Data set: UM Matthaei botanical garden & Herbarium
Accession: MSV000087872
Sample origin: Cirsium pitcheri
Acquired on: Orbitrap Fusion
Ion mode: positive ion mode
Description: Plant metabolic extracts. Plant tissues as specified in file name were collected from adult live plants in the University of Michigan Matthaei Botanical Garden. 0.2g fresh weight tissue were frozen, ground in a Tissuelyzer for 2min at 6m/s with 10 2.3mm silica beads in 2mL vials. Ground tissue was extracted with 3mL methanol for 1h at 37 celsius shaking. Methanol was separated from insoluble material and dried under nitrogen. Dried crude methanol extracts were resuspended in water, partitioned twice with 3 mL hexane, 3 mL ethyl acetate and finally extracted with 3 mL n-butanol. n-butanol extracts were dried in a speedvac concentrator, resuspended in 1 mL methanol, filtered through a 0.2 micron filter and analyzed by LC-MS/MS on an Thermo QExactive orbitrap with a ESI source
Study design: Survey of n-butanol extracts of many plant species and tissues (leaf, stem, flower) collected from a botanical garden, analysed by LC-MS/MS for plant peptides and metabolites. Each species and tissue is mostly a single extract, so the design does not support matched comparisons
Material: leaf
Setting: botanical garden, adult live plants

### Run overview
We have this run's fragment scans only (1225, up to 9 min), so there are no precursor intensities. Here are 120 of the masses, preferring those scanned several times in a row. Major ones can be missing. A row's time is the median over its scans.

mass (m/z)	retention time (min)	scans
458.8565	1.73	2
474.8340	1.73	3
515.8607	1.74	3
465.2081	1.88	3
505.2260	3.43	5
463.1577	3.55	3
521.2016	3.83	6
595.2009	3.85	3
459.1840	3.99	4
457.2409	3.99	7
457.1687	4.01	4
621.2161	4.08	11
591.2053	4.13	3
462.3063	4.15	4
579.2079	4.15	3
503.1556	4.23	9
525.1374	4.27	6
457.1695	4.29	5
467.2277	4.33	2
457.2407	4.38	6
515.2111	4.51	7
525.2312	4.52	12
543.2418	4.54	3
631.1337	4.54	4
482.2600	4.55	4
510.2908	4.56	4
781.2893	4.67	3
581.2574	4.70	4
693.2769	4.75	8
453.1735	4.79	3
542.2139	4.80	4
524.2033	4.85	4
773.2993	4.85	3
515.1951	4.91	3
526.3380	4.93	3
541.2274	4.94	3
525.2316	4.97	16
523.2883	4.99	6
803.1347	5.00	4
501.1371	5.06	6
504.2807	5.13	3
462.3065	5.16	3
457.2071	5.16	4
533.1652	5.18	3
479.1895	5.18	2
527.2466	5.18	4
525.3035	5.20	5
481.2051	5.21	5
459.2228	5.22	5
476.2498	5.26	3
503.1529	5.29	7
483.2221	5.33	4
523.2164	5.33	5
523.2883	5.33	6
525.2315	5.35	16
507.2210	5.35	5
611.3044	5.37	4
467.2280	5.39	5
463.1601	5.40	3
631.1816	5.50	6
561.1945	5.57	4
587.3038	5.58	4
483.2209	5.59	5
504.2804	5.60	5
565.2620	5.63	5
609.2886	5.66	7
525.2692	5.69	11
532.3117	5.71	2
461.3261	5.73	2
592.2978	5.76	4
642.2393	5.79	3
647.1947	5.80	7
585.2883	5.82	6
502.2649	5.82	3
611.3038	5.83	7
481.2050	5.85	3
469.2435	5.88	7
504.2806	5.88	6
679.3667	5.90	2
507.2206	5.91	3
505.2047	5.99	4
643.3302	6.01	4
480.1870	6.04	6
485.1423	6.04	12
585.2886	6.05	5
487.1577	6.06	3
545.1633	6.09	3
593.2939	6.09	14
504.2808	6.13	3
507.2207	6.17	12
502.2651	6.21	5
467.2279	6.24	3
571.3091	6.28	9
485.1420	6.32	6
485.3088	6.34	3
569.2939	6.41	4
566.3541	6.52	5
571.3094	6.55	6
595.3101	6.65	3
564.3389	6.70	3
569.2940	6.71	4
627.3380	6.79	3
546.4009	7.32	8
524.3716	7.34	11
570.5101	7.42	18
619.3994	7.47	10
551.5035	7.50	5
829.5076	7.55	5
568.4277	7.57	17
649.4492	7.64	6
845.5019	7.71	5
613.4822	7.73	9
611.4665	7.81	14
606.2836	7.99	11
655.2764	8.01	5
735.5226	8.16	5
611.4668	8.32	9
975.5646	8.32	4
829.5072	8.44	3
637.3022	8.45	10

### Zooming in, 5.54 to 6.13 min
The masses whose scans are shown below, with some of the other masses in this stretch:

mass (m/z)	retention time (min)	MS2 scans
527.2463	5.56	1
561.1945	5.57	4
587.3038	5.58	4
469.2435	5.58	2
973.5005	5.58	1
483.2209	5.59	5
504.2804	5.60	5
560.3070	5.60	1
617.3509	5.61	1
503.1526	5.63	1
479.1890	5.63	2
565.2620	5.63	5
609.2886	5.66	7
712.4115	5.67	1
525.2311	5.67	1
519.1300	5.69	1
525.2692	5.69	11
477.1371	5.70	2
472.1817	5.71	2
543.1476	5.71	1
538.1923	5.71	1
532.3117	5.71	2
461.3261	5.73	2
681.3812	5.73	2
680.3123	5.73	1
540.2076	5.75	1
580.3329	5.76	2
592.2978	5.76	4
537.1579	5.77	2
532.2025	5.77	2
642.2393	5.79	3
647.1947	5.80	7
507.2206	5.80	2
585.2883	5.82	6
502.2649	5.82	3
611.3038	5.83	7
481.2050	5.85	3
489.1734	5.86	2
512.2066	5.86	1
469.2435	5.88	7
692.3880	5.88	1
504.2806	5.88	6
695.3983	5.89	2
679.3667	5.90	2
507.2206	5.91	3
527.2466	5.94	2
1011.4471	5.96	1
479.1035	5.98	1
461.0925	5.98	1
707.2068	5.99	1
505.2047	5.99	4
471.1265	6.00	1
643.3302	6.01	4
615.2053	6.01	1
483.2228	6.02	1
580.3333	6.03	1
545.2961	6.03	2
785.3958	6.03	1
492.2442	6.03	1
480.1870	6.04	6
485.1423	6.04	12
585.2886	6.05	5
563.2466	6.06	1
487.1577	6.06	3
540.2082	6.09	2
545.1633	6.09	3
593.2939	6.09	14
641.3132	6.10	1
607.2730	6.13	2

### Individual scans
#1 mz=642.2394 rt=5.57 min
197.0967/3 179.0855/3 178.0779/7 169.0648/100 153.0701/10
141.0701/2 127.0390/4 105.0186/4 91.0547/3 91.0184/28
Ion C29H40NO15+, likely [M+NH4]+ of C29H36O15; structure open. Estimated probability 0.94. Likely class: Fatty Acyls.
Assigned peaks:
- 105.0186 = C3H5O4+
- 127.0390 = C6H7O3+
- 153.0701 = C12H9+
- 169.0648 = C12H9O+

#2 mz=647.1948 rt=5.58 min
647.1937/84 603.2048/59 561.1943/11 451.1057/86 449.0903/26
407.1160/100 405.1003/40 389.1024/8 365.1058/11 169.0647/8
Appears at about the same time as scan 1, and the two masses fit one molecule, C29H36O15, as [M+NH4]+ there and [M+Na]+ here. So this ion is probably C29H36NaO15+.
Assigned peaks:
- 169.0647 = C12H9O+
- 365.1058 = C12H22NaO11+
- 405.1003 = C14H22NaO12+
- 407.1160 = C14H24NaO12+
- 449.0903 = C15H22NaO14+ (loss of C14H14O)
- 451.1057 = C15H24NaO14+ (loss of C14H12O)
- 561.1943 = C26H34NaO12+ (loss of C3H2O3)
- 603.2048 = C28H36NaO13+ (loss of CO2)
- 647.1937 = C29H36NaO15+ precursor

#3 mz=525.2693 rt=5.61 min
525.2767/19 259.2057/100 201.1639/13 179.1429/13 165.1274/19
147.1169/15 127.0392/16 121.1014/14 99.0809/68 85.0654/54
The ion is C27H41O10+. Another ion of the same compound would help confirm this. Estimated probability 0.93.
Assigned peaks:
- 85.0654 = C5H9O+
- 99.0809 = C6H11O+
- 121.1014 = C9H13+
- 127.0392 = C6H7O3+
- 147.1169 = C11H15+
- 165.1274 = C11H17O+
- 179.1429 = C12H19O+
- 201.1639 = C15H21+
- 259.2057 = C18H27O+

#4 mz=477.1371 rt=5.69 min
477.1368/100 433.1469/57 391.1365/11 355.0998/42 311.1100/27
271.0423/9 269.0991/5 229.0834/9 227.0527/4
Ion C21H26NaO11+, likely [M+Na]+ of C21H26O11; structure open. Estimated probability 0.98.
Assigned peaks:
- 227.0527 = C8H12NaO6+
- 229.0834 = C12H14NaO3+
- 269.0991 = C11H18NaO6+
- 271.0423 = C9H12NaO8+
- 311.1100 = C13H20NaO7+ (loss of C8H6O4)
- 355.0998 = C14H20NaO9+ (loss of C7H6O2)
- 391.1365 = C18H24NaO8+ (loss of C3H2O3)
- 433.1469 = C20H26NaO9+ (loss of CO2)
- 477.1368 = C21H26NaO11+ precursor
Ranked candidates for C21H26O11 [M+Na]+:
- CC(=CCOC(=O)c1ccccc1)COC1OC(COC(=O)CC(=O)O)C(O)C(O)C1O (in silico) (15%)
- not listed (85%)

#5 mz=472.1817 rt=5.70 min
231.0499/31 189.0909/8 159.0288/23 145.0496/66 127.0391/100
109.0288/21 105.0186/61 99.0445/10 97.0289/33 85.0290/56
Appears at about the same time as scan 4, and the two masses fit one molecule, C21H26O11, as [M+Na]+ there and [M+NH4]+ here. So this ion is probably C21H30NO11+.
Assigned peaks:
- 85.0290 = C4H5O2+
- 97.0289 = C5H5O2+
- 99.0445 = C5H7O2+
- 105.0186 = C3H5O4+
- 109.0288 = C6H5O2+
- 127.0391 = C6H7O3+
- 145.0496 = C6H9O4+
- 159.0288 = C6H7O5+
- 189.0909 = C12H13O2+
- 231.0499 = C9H11O7+

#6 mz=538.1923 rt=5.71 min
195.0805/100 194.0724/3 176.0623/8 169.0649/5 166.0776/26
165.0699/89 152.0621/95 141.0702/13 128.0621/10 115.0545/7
Ion C25H32NO12+, likely [M+NH4]+ of C25H28O12; structure open. This scan alone may not settle the call. Estimated probability 0.86.
Assigned peaks:
- 115.0545 = C9H7+
- 141.0702 = C11H9+
- 152.0621 = C12H8+•
- 165.0699 = C13H9+
- 166.0776 = C13H10+•
- 169.0649 = C12H9O+
- 195.0805 = C14H11O+

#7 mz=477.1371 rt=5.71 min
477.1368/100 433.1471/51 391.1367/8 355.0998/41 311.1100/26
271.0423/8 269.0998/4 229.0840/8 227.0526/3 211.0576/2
Ion C21H26NaO11+, likely [M+Na]+ of C21H26O11; structure open. Estimated probability 0.98.
Assigned peaks:
- 211.0576 = C8H12NaO5+
- 227.0526 = C8H12NaO6+
- 229.0840 = C12H14NaO3+
- 269.0998 = C11H18NaO6+
- 271.0423 = C9H12NaO8+
- 311.1100 = C13H20NaO7+ (loss of C8H6O4)
- 355.0998 = C14H20NaO9+ (loss of C7H6O2)
- 391.1367 = C18H24NaO8+ (loss of C3H2O3)
- 433.1471 = C20H26NaO9+ (loss of CO2)
- 477.1368 = C21H26NaO11+ precursor
Ranked candidates for C21H26O11 [M+Na]+:
- CC(=CCOC(=O)c1ccccc1)COC1OC(COC(=O)CC(=O)O)C(O)C(O)C1O (in silico) (15%)
- not listed (85%)

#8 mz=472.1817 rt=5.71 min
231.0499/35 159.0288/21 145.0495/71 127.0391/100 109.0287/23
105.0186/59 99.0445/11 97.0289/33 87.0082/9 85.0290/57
Comes out with scan 4, and together they fit one molecule, C21H26O11, as [M+Na]+ there and [M+NH4]+ here. The ion is then C21H30NO11+.
Assigned peaks:
- 85.0290 = C4H5O2+
- 87.0082 = C3H3O3+
- 97.0289 = C5H5O2+
- 99.0445 = C5H7O2+
- 105.0186 = C3H5O4+
- 109.0287 = C6H5O2+
- 127.0391 = C6H7O3+
- 145.0495 = C6H9O4+
- 159.0288 = C6H7O5+
- 231.0499 = C9H11O7+

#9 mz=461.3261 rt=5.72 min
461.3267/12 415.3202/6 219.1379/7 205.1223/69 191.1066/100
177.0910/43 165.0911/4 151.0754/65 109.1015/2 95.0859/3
The ion is C28H45O5+. Estimated probability 1.00.
Assigned peaks:
- 151.0754 = C9H11O2+
- 165.0911 = C10H13O2+
- 177.0910 = C11H13O2+
- 191.1066 = C12H15O2+
- 205.1223 = C13H17O2+
- 219.1379 = C14H19O2+
- 415.3202 = C27H43O3+ (loss of CH2O2)
- 461.3267 = C28H45O5+ precursor

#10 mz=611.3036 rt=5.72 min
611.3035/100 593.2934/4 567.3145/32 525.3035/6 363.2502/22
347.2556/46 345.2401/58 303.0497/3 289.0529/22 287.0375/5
Ion C29H48NaO12+, likely [M+Na]+ of C29H48O12; structure open. Estimated probability 0.97.
Assigned peaks:
- 287.0375 = C9H12NaO9+
- 289.0529 = C9H14NaO9+
- 303.0497 = C15H11O7+
- 345.2401 = C20H34NaO3+
- 347.2556 = C20H36NaO3+
- 363.2502 = C20H36NaO4+
- 525.3035 = C26H46NaO9+ (loss of C3H2O3)
- 567.3145 = C28H48NaO10+ (loss of CO2)
- 593.2934 = C29H46NaO11+ (loss of H2O)
- 611.3035 = C29H48NaO12+ precursor

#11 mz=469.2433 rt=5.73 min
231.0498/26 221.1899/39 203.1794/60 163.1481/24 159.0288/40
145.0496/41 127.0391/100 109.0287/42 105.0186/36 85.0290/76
The ion is C24H37O9+. Estimated probability 0.99.
Assigned peaks:
- 85.0290 = C4H5O2+
- 105.0186 = C3H5O4+
- 109.0287 = C6H5O2+
- 127.0391 = C6H7O3+
- 145.0496 = C6H9O4+
- 159.0288 = C6H7O5+
- 163.1481 = C12H19+
- 203.1794 = C15H23+
- 221.1899 = C15H25O+
- 231.0498 = C9H11O7+

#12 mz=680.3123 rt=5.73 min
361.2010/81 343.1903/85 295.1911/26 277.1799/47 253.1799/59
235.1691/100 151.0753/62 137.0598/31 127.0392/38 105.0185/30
Ion formula probably C30H50NO16+. Estimated probability 0.84.
Assigned peaks:
- 105.0185 = C3H5O4+
- 127.0392 = C6H7O3+
- 137.0598 = C8H9O2+
- 151.0753 = C9H11O2+
- 235.1691 = C15H23O2+
- 253.1799 = C15H25O3+
- 277.1799 = C17H25O3+
- 295.1911 = C17H27O4+
- 343.1903 = C21H27O4+
- 361.2010 = C21H29O5+

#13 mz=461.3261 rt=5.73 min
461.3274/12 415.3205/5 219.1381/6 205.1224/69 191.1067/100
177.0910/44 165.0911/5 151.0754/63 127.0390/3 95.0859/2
The ion is C28H45O5+. Estimated probability 1.00.
Assigned peaks:
- 151.0754 = C9H11O2+
- 165.0911 = C10H13O2+
- 177.0910 = C11H13O2+
- 191.1067 = C12H15O2+
- 205.1224 = C13H17O2+
- 219.1381 = C14H19O2+
- 415.3205 = C27H43O3+ (loss of CH2O2)
- 461.3274 = C28H45O5+ precursor

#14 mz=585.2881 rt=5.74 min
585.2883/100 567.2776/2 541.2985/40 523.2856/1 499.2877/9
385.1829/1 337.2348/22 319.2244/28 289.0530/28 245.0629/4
Ion C27H46NaO12+, likely [M+Na]+ of C27H46O12; structure open. Estimated probability 0.98.
Assigned peaks:
- 245.0629 = C8H14NaO7+
- 289.0530 = C9H14NaO9+
- 319.2244 = C18H32NaO3+
- 337.2348 = C18H34NaO4+
- 499.2877 = C24H44NaO9+ (loss of C3H2O3)
- 541.2985 = C26H46NaO10+ (loss of CO2)
- 567.2776 = C27H44NaO11+ (loss of H2O)
- 585.2883 = C27H46NaO12+ precursor

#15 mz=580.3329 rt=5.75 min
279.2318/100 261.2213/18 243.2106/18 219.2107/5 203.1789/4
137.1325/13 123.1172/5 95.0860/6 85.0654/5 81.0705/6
Appears at about the same time as scan 14, and the two masses fit one molecule, C27H46O12, as [M+Na]+ there and [M+NH4]+ here. The ion is then C27H50NO12+.
Assigned peaks:
- 81.0705 = C6H9+
- 85.0654 = C5H9O+
- 95.0860 = C7H11+
- 123.1172 = C9H15+
- 137.1325 = C10H17+
- 203.1789 = C15H23+
- 219.2107 = C16H27+
- 243.2106 = C18H27+
- 261.2213 = C18H29O+
- 279.2318 = C18H31O2+

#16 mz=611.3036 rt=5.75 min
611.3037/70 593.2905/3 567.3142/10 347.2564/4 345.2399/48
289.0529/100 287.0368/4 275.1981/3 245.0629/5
Ion C29H48NaO12+, likely [M+Na]+ of C29H48O12; structure open. Estimated probability 0.97. Likely class: Prenol lipids.
Assigned peaks:
- 245.0629 = C8H14NaO7+
- 287.0368 = C9H12NaO9+
- 289.0529 = C9H14NaO9+
- 345.2399 = C20H34NaO3+
- 567.3142 = C28H48NaO10+ (loss of CO2)
- 611.3037 = C29H48NaO12+ precursor

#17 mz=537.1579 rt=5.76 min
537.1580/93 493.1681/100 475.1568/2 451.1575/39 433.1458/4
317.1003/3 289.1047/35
Ion C23H30NaO13+, likely [M+Na]+ of C23H30O13; structure open. Estimated probability 0.96.
Assigned peaks:
- 289.1047 = C14H18NaO5+
- 451.1575 = C20H28NaO10+ (loss of C3H2O3)
- 493.1681 = C22H30NaO11+ (loss of CO2)
- 537.1580 = C23H30NaO13+ precursor

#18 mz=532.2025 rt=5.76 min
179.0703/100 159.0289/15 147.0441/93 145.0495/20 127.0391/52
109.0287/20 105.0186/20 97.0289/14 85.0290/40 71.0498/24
Appears at about the same time as scan 17, and the two masses fit one molecule, C23H30O13, as [M+Na]+ there and [M+NH4]+ here. That would make the ion C23H34NO13+.
Assigned peaks:
- 71.0498 = C4H7O+
- 85.0290 = C4H5O2+
- 97.0289 = C5H5O2+
- 105.0186 = C3H5O4+
- 109.0287 = C6H5O2+
- 127.0391 = C6H7O3+
- 145.0495 = C6H9O4+
- 147.0441 = C9H7O2+
- 159.0289 = C6H7O5+
- 179.0703 = C10H11O3+

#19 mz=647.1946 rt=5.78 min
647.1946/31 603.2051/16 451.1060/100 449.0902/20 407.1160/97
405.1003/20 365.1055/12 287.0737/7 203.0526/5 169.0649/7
This mass peaks at the same time as that of scan 1, and the two masses fit one molecule, C29H36O15, as [M+NH4]+ there and [M+Na]+ here. That would make the ion C29H36NaO15+.
Assigned peaks:
- 169.0649 = C12H9O+
- 203.0526 = C6H12NaO6+
- 287.0737 = C10H16NaO8+
- 365.1055 = C12H22NaO11+
- 405.1003 = C14H22NaO12+
- 407.1160 = C14H24NaO12+
- 449.0902 = C15H22NaO14+ (loss of C14H14O)
- 451.1060 = C15H24NaO14+ (loss of C14H12O)
- 603.2051 = C28H36NaO13+ (loss of CO2)
- 647.1946 = C29H36NaO15+ precursor

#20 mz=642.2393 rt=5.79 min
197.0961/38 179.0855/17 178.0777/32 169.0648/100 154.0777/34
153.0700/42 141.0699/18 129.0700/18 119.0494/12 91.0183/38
Ion C29H40NO15+, likely [M+NH4]+ of C29H36O15; structure open. Estimated probability 0.96.
Assigned peaks:
- 119.0494 = C8H7O+
- 129.0700 = C10H9+
- 141.0699 = C11H9+
- 153.0700 = C12H9+
- 154.0777 = C12H10+•
- 169.0648 = C12H9O+
- 178.0777 = C14H10+•
- 179.0855 = C14H11+
- 197.0961 = C14H13O+

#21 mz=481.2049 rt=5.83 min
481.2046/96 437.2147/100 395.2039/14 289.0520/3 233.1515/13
Ion C22H34NaO10+, likely [M+Na]+ of C22H34O10; structure open. Estimated probability 0.95.
Assigned peaks:
- 233.1515 = C13H22NaO2+
- 395.2039 = C19H32NaO7+ (loss of C3H2O3)
- 437.2147 = C21H34NaO8+ (loss of CO2)
- 481.2046 = C22H34NaO10+ precursor
Ranked candidates for C22H34O10 [M+Na]+:
- CC1=CC(=O)CC(C)(C)C1CCC(C)OC1OC(COC(=O)CC(=O)O)C(O)C(O)C1O (35%)
- not listed (65%)

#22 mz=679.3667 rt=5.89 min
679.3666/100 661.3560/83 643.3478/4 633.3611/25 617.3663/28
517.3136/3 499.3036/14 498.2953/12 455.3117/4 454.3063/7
Ion C34H56NaO12+, likely [M+Na]+ of C34H56O12; structure open. Estimated probability 0.94. Likely class: Steroids and steroid derivatives.
Assigned peaks:
- 455.3117 = C27H44NaO4+
- 498.2953 = C28H43NaO6+•
- 499.3036 = C28H44NaO6+ (loss of C6H12O6)
- 617.3663 = C33H54NaO9+ (loss of CH2O3)
- 633.3611 = C33H54NaO10+ (loss of CH2O2)
- 661.3560 = C34H54NaO11+ (loss of H2O)
- 679.3666 = C34H56NaO12+ precursor

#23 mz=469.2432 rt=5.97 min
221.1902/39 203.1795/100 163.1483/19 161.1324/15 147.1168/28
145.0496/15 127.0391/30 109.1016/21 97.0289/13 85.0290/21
The ion is C24H37O9+. Estimated probability 0.99.
Assigned peaks:
- 85.0290 = C4H5O2+
- 97.0289 = C5H5O2+
- 109.1016 = C8H13+
- 127.0391 = C6H7O3+
- 145.0496 = C6H9O4+
- 147.1168 = C11H15+
- 161.1324 = C12H17+
- 163.1483 = C12H19+
- 203.1795 = C15H23+
- 221.1902 = C15H25O+

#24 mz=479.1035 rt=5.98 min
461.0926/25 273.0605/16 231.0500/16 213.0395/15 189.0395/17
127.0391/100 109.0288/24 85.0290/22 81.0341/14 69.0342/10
Ion formula probably C18H23O15+. Estimated probability 0.77.
Assigned peaks:
- 69.0342 = C4H5O+
- 81.0341 = C5H5O+
- 85.0290 = C4H5O2+
- 109.0288 = C6H5O2+
- 127.0391 = C6H7O3+
- 189.0395 = C7H9O6+
- 213.0395 = C9H9O6+
- 231.0500 = C9H11O7+
- 273.0605 = C11H13O8+
- 461.0926 = C18H21O14+ (loss of H2O)

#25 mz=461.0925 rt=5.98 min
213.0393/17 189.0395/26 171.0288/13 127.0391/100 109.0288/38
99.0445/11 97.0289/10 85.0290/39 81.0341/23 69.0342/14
Ion formula probably C18H21O14+. Estimated probability 0.75.
Assigned peaks:
- 69.0342 = C4H5O+
- 81.0341 = C5H5O+
- 85.0290 = C4H5O2+
- 97.0289 = C5H5O2+
- 99.0445 = C5H7O2+
- 109.0288 = C6H5O2+
- 127.0391 = C6H7O3+
- 171.0288 = C7H7O5+
- 189.0395 = C7H9O6+
- 213.0393 = C9H9O6+

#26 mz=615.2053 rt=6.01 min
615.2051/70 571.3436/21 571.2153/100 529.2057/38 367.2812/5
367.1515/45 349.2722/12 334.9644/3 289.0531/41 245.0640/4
Ion C29H36NaO13+, likely [M+Na]+ of C29H36O13; structure open. Estimated probability 0.94.
Assigned peaks:
- 289.0531 = C9H14NaO9+
- 367.1515 = C20H24NaO5+
- 529.2057 = C26H34NaO10+ (loss of C3H2O3)
- 571.2153 = C28H36NaO11+ (loss of CO2)
- 615.2051 = C29H36NaO13+ precursor

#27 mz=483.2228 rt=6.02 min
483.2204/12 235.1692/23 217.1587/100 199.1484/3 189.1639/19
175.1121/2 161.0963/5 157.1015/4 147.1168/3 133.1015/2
The ion is C24H35O10+. Estimated probability 0.99.
Assigned peaks:
- 157.1015 = C12H13+
- 161.0963 = C11H13O+
- 189.1639 = C14H21+
- 217.1587 = C15H21O+
- 235.1692 = C15H23O2+
- 483.2204 = C24H35O10+ precursor

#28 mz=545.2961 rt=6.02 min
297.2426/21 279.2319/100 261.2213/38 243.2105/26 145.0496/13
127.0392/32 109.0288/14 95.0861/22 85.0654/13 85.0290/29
Ion formula probably C27H45O11+. Estimated probability 0.79.
Assigned peaks:
- 85.0290 = C4H5O2+
- 85.0654 = C5H9O+
- 95.0861 = C7H11+
- 109.0288 = C6H5O2+
- 127.0392 = C6H7O3+
- 145.0496 = C6H9O4+
- 243.2105 = C18H27+
- 261.2213 = C18H29O+
- 279.2319 = C18H31O2+
- 297.2426 = C18H33O3+

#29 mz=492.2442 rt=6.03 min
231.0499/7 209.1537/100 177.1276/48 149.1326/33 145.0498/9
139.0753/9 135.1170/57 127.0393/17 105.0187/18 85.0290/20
Ion C22H38NO11+, likely [M+NH4]+ of C22H34O11; structure open. Estimated probability 1.00.
Assigned peaks:
- 85.0290 = C4H5O2+
- 105.0187 = C3H5O4+
- 127.0393 = C6H7O3+
- 135.1170 = C10H15+
- 139.0753 = C8H11O2+
- 145.0498 = C6H9O4+
- 149.1326 = C11H17+
- 177.1276 = C12H17O+
- 209.1537 = C13H21O2+
- 231.0499 = C9H11O7+
Ranked candidates for C22H34O11 [M+NH4]+:
- CCC=CCC1C(CC(=O)OC)CCC1OC1OC(COC(=O)CC(=O)O)C(O)C(O)C1O (in silico) (15%)
- not listed (85%)

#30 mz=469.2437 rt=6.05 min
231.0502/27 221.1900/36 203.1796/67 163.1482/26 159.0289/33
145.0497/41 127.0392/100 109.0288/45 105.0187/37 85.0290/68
The ion is C24H37O9+. Estimated probability 0.99.
Assigned peaks:
- 85.0290 = C4H5O2+
- 105.0187 = C3H5O4+
- 109.0288 = C6H5O2+
- 127.0392 = C6H7O3+
- 145.0497 = C6H9O4+
- 159.0289 = C6H7O5+
- 163.1482 = C12H19+
- 203.1796 = C15H23+
- 221.1900 = C15H25O+
- 231.0502 = C9H11O7+

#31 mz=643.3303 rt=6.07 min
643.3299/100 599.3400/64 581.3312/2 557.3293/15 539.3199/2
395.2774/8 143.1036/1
Ion formula probably C30H52NaO13+. Estimated probability 0.68.
Assigned peaks:
- 395.2774 = C21H40NaO5+
- 557.3293 = C27H50NaO10+ (loss of C3H2O3)
- 599.3400 = C29H52NaO11+ (loss of CO2)
- 643.3299 = C30H52NaO13+ precursor

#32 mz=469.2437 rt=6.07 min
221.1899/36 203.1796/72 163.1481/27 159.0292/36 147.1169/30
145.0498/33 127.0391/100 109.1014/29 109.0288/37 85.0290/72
The ion is C24H37O9+. Estimated probability 0.99.
Assigned peaks:
- 85.0290 = C4H5O2+
- 109.0288 = C6H5O2+
- 109.1014 = C8H13+
- 127.0391 = C6H7O3+
- 145.0498 = C6H9O4+
- 147.1169 = C11H15+
- 159.0292 = C6H7O5+
- 163.1481 = C12H19+
- 203.1796 = C15H23+
- 221.1899 = C15H25O+

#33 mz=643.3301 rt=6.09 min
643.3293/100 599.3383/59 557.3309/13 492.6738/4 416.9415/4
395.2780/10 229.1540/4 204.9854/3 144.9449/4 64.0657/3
Ion formula probably C30H52NaO13+. Estimated probability 0.68.
Assigned peaks:
- 557.3309 = C27H50NaO10+ (loss of C3H2O3)
- 599.3383 = C29H52NaO11+ (loss of CO2)
- 643.3293 = C30H52NaO13+ precursor

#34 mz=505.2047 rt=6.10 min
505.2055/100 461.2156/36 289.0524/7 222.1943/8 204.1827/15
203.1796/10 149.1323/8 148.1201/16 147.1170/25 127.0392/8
Ion C24H34NaO10+, likely [M+Na]+ of C24H34O10; structure open. Estimated probability 0.95.
Assigned peaks:
- 127.0392 = C6H7O3+
- 147.1170 = C11H15+
- 149.1323 = C11H17+
- 203.1796 = C15H23+
- 289.0524 = C9H14NaO9+
- 461.2156 = C23H34NaO8+ (loss of CO2)
- 505.2055 = C24H34NaO10+ precursor

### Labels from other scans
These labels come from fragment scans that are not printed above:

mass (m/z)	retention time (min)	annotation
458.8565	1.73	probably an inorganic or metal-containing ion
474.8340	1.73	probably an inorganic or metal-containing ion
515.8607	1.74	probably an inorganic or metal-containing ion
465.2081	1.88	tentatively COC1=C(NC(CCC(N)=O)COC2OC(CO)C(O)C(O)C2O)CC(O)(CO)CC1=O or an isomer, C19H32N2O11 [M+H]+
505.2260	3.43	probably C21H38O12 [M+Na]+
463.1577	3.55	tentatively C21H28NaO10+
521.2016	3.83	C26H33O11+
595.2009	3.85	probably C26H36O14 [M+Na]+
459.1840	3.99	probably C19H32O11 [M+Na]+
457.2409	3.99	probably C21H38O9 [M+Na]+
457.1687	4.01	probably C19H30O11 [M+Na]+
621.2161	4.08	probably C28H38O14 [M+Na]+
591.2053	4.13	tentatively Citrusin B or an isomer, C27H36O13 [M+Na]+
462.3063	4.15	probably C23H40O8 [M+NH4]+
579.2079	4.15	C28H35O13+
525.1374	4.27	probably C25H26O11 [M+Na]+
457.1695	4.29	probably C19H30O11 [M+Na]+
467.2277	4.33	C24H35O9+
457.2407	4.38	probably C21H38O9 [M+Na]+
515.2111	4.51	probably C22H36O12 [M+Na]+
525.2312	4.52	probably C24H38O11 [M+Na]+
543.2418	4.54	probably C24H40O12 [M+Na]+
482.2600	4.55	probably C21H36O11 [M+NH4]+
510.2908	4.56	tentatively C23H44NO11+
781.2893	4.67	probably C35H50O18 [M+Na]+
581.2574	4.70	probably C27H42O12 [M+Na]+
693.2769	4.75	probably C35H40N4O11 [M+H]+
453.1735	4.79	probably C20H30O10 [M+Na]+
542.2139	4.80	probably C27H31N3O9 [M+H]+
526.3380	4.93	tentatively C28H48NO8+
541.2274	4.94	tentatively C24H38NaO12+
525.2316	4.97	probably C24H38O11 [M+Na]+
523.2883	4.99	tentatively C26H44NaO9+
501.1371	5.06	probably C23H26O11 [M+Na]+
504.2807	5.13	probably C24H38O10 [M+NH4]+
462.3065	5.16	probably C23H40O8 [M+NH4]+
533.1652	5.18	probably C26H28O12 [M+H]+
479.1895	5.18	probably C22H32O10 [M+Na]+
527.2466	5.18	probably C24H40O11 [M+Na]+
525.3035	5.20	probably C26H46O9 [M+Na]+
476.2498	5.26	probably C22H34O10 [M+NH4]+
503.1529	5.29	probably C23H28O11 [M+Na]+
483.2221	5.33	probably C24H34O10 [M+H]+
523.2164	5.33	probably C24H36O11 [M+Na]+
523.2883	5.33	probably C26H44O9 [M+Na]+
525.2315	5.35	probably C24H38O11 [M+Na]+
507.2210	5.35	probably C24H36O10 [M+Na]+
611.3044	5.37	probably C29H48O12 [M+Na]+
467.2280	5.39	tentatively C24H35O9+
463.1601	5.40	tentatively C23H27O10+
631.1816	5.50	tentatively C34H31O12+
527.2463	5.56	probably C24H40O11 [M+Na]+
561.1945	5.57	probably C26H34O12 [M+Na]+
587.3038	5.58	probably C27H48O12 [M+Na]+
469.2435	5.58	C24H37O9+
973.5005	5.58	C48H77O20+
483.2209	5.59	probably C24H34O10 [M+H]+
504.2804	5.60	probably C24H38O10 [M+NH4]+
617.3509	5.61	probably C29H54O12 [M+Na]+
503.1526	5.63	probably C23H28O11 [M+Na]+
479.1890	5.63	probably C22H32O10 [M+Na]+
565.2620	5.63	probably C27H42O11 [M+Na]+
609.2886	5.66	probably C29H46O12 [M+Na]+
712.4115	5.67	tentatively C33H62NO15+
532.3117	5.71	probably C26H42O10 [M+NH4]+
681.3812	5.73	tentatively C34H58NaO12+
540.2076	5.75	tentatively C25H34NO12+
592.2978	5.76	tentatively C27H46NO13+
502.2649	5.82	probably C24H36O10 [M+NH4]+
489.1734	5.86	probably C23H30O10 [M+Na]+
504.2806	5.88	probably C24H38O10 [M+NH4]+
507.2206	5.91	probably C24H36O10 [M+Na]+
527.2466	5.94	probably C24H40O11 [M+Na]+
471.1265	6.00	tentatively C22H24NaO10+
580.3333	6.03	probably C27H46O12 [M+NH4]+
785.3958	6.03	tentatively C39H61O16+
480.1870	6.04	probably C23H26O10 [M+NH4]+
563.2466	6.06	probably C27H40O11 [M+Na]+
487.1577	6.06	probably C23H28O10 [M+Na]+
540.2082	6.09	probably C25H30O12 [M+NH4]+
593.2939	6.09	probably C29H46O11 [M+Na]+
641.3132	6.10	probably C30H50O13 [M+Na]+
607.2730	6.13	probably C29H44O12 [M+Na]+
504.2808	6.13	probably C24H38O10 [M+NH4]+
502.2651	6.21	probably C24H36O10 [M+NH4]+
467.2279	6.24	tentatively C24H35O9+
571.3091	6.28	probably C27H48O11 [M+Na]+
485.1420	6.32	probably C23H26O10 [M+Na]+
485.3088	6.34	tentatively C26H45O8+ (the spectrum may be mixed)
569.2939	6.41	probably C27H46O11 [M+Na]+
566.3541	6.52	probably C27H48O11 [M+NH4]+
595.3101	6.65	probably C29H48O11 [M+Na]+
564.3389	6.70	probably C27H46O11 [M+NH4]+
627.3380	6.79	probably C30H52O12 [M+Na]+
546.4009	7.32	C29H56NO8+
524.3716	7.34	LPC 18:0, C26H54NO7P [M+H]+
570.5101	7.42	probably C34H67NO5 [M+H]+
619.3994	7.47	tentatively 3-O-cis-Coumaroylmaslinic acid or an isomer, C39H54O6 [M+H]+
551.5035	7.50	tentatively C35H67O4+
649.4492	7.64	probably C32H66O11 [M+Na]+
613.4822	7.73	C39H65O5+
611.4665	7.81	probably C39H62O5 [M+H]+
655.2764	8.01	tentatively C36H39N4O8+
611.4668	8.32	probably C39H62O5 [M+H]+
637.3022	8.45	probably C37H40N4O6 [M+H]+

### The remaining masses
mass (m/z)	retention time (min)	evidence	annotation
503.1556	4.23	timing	probably [M+H]+ of the molecule that gives 525.1374 (C25H26O11)
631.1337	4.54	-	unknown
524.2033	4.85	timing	probably [M+H-H2O]+ of the molecule that gives 542.2139 (C27H31N3O9)
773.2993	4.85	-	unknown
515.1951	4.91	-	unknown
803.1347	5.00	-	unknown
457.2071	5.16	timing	probably [M+H]+ of the molecule that gives 479.1895 (C22H32O10)
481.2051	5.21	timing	probably [M+Na]+ of the molecule that gives 476.2498 (C22H34O10)
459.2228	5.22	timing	probably [M+H]+ of the molecule that gives 476.2498 (C22H34O10)
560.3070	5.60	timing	probably [M+NH4]+ of the molecule that gives 565.2620 (C27H42O11)
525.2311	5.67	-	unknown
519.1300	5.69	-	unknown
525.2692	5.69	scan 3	probably C27H41O10+
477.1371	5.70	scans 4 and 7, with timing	probably [M+Na]+ of the molecule that gives 472.1817 (C21H26O11)
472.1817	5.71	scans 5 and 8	probably C21H26O11 [M+NH4]+
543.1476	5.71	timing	probably [M+Na]+ of the molecule that gives 538.1923 (C25H28O12)
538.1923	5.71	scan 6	probably C25H28O12 [M+NH4]+
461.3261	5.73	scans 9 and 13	C28H45O5+
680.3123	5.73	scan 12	tentatively C30H50NO16+
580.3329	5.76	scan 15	probably C27H46O12 [M+NH4]+
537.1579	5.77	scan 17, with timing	probably [M+Na]+ of the molecule that gives 532.2025 (C23H30O13)
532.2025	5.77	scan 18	probably C23H30O13 [M+NH4]+
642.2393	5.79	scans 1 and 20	probably C29H36O15 [M+NH4]+
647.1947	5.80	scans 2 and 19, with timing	probably [M+Na]+ of the molecule that gives 642.2393 (C29H36O15)
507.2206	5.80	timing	probably [M+Na]+ of the molecule that gives 502.2649 (C24H36O10)
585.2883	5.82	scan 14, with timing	probably [M+Na]+ of the molecule that gives 580.3329 (C27H46O12)
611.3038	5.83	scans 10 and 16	probably C29H48O12 [M+Na]+
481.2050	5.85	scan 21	probably C22H34O10 [M+Na]+
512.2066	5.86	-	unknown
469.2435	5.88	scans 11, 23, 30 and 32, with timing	probably [M+H-H2O]+ of the molecule that gives 504.2806 (C24H38O10)
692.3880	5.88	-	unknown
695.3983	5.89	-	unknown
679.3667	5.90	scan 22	probably C34H56O12 [M+Na]+
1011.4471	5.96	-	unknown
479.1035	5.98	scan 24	tentatively C18H23O15+
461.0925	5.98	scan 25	tentatively C18H21O14+
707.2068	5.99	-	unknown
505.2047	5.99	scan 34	probably C24H34O10 [M+Na]+
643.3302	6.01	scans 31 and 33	tentatively C30H52NaO13+
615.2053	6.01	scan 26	probably C29H36O13 [M+Na]+
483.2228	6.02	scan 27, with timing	probably [M+H]+ of the molecule that gives 505.2047 (C24H34O10)
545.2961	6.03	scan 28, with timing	probably [M+H-H2O]+ of the molecule that gives 580.3333 (C27H46O12)
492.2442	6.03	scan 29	probably C22H34O11 [M+NH4]+
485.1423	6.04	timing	probably [M+Na]+ of the molecule that gives 480.1870 (C23H26O10)
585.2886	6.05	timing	probably [M+Na]+ of the molecule that gives 580.3333 (C27H46O12)
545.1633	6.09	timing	probably [M+Na]+ of the molecule that gives 540.2082 (C25H30O12)
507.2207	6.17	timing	probably [M+Na]+ of the molecule that gives 502.2651 (C24H36O10)
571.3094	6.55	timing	probably [M+Na]+ of the molecule that gives 566.3541 (C27H48O11)
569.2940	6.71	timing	probably [M+Na]+ of the molecule that gives 564.3389 (C27H46O11)
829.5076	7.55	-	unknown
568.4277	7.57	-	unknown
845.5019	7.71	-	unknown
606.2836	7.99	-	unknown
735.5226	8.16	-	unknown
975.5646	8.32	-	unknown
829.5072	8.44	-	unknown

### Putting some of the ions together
- At 4.27 min, 2 masses probably come from one molecule, C25H26O11: 525.1374 [M+Na]+ and 503.1556 [M+H]+.
- At 4.80 min, 2 masses probably come from one molecule, C27H31N3O9: 542.2139 [M+H]+ and 524.2033 [M+H-H2O]+.
- At 5.18 min, 2 masses probably come from one molecule, C22H32O10: 479.1895 [M+Na]+ and 457.2071 [M+H]+.
- At 5.26 min, 3 masses probably come from one molecule, C22H34O10: 476.2498 [M+NH4]+, 459.2228 [M+H]+ and 481.2051 [M+Na]+.
- At 5.63 min, 2 masses probably come from one molecule, C27H42O11: 565.2620 [M+Na]+ and 560.3070 [M+NH4]+.
- At 5.71 min, 2 masses probably come from one molecule, C21H26O11: 472.1817 [M+NH4]+ and 477.1371 [M+Na]+.
- At 5.71 min, 2 masses probably come from one molecule, C25H28O12: 538.1923 [M+NH4]+ and 543.1476 [M+Na]+.
- At 5.76 min, 2 masses probably come from one molecule, C27H46O12: 580.3329 [M+NH4]+ and 585.2883 [M+Na]+.
- At 5.77 min, 2 masses probably come from one molecule, C23H30O13: 532.2025 [M+NH4]+ and 537.1579 [M+Na]+.
- At 5.79 min, 2 masses probably come from one molecule, C29H36O15: 642.2393 [M+NH4]+ and 647.1947 [M+Na]+.
- At 5.82 min, 2 masses probably come from one molecule, C24H36O10: 502.2649 [M+NH4]+ and 507.2206 [M+Na]+.
- At 5.88 min, 2 masses probably come from one molecule, C24H38O10: 504.2806 [M+NH4]+ and 469.2435 [M+H-H2O]+.
- At 5.99 min, 2 masses probably come from one molecule, C24H34O10: 505.2047 [M+Na]+ and 483.2228 [M+H]+.
- At 6.03 min, 3 masses probably come from one molecule, C27H46O12: 580.3333 [M+NH4]+, 585.2886 [M+Na]+ and 545.2961 [M+H-H2O]+.
- At 6.04 min, 2 masses probably come from one molecule, C23H26O10: 480.1870 [M+NH4]+ and 485.1423 [M+Na]+.
- At 6.09 min, 2 masses probably come from one molecule, C25H30O12: 540.2082 [M+NH4]+ and 545.1633 [M+Na]+.
- At 6.21 min, 2 masses probably come from one molecule, C24H36O10: 502.2651 [M+NH4]+ and 507.2207 [M+Na]+.
- At 6.52 min, 2 masses probably come from one molecule, C27H48O11: 566.3541 [M+NH4]+ and 571.3094 [M+Na]+.
- At 6.70 min, 2 masses probably come from one molecule, C27H46O11: 564.3389 [M+NH4]+ and 569.2940 [M+Na]+.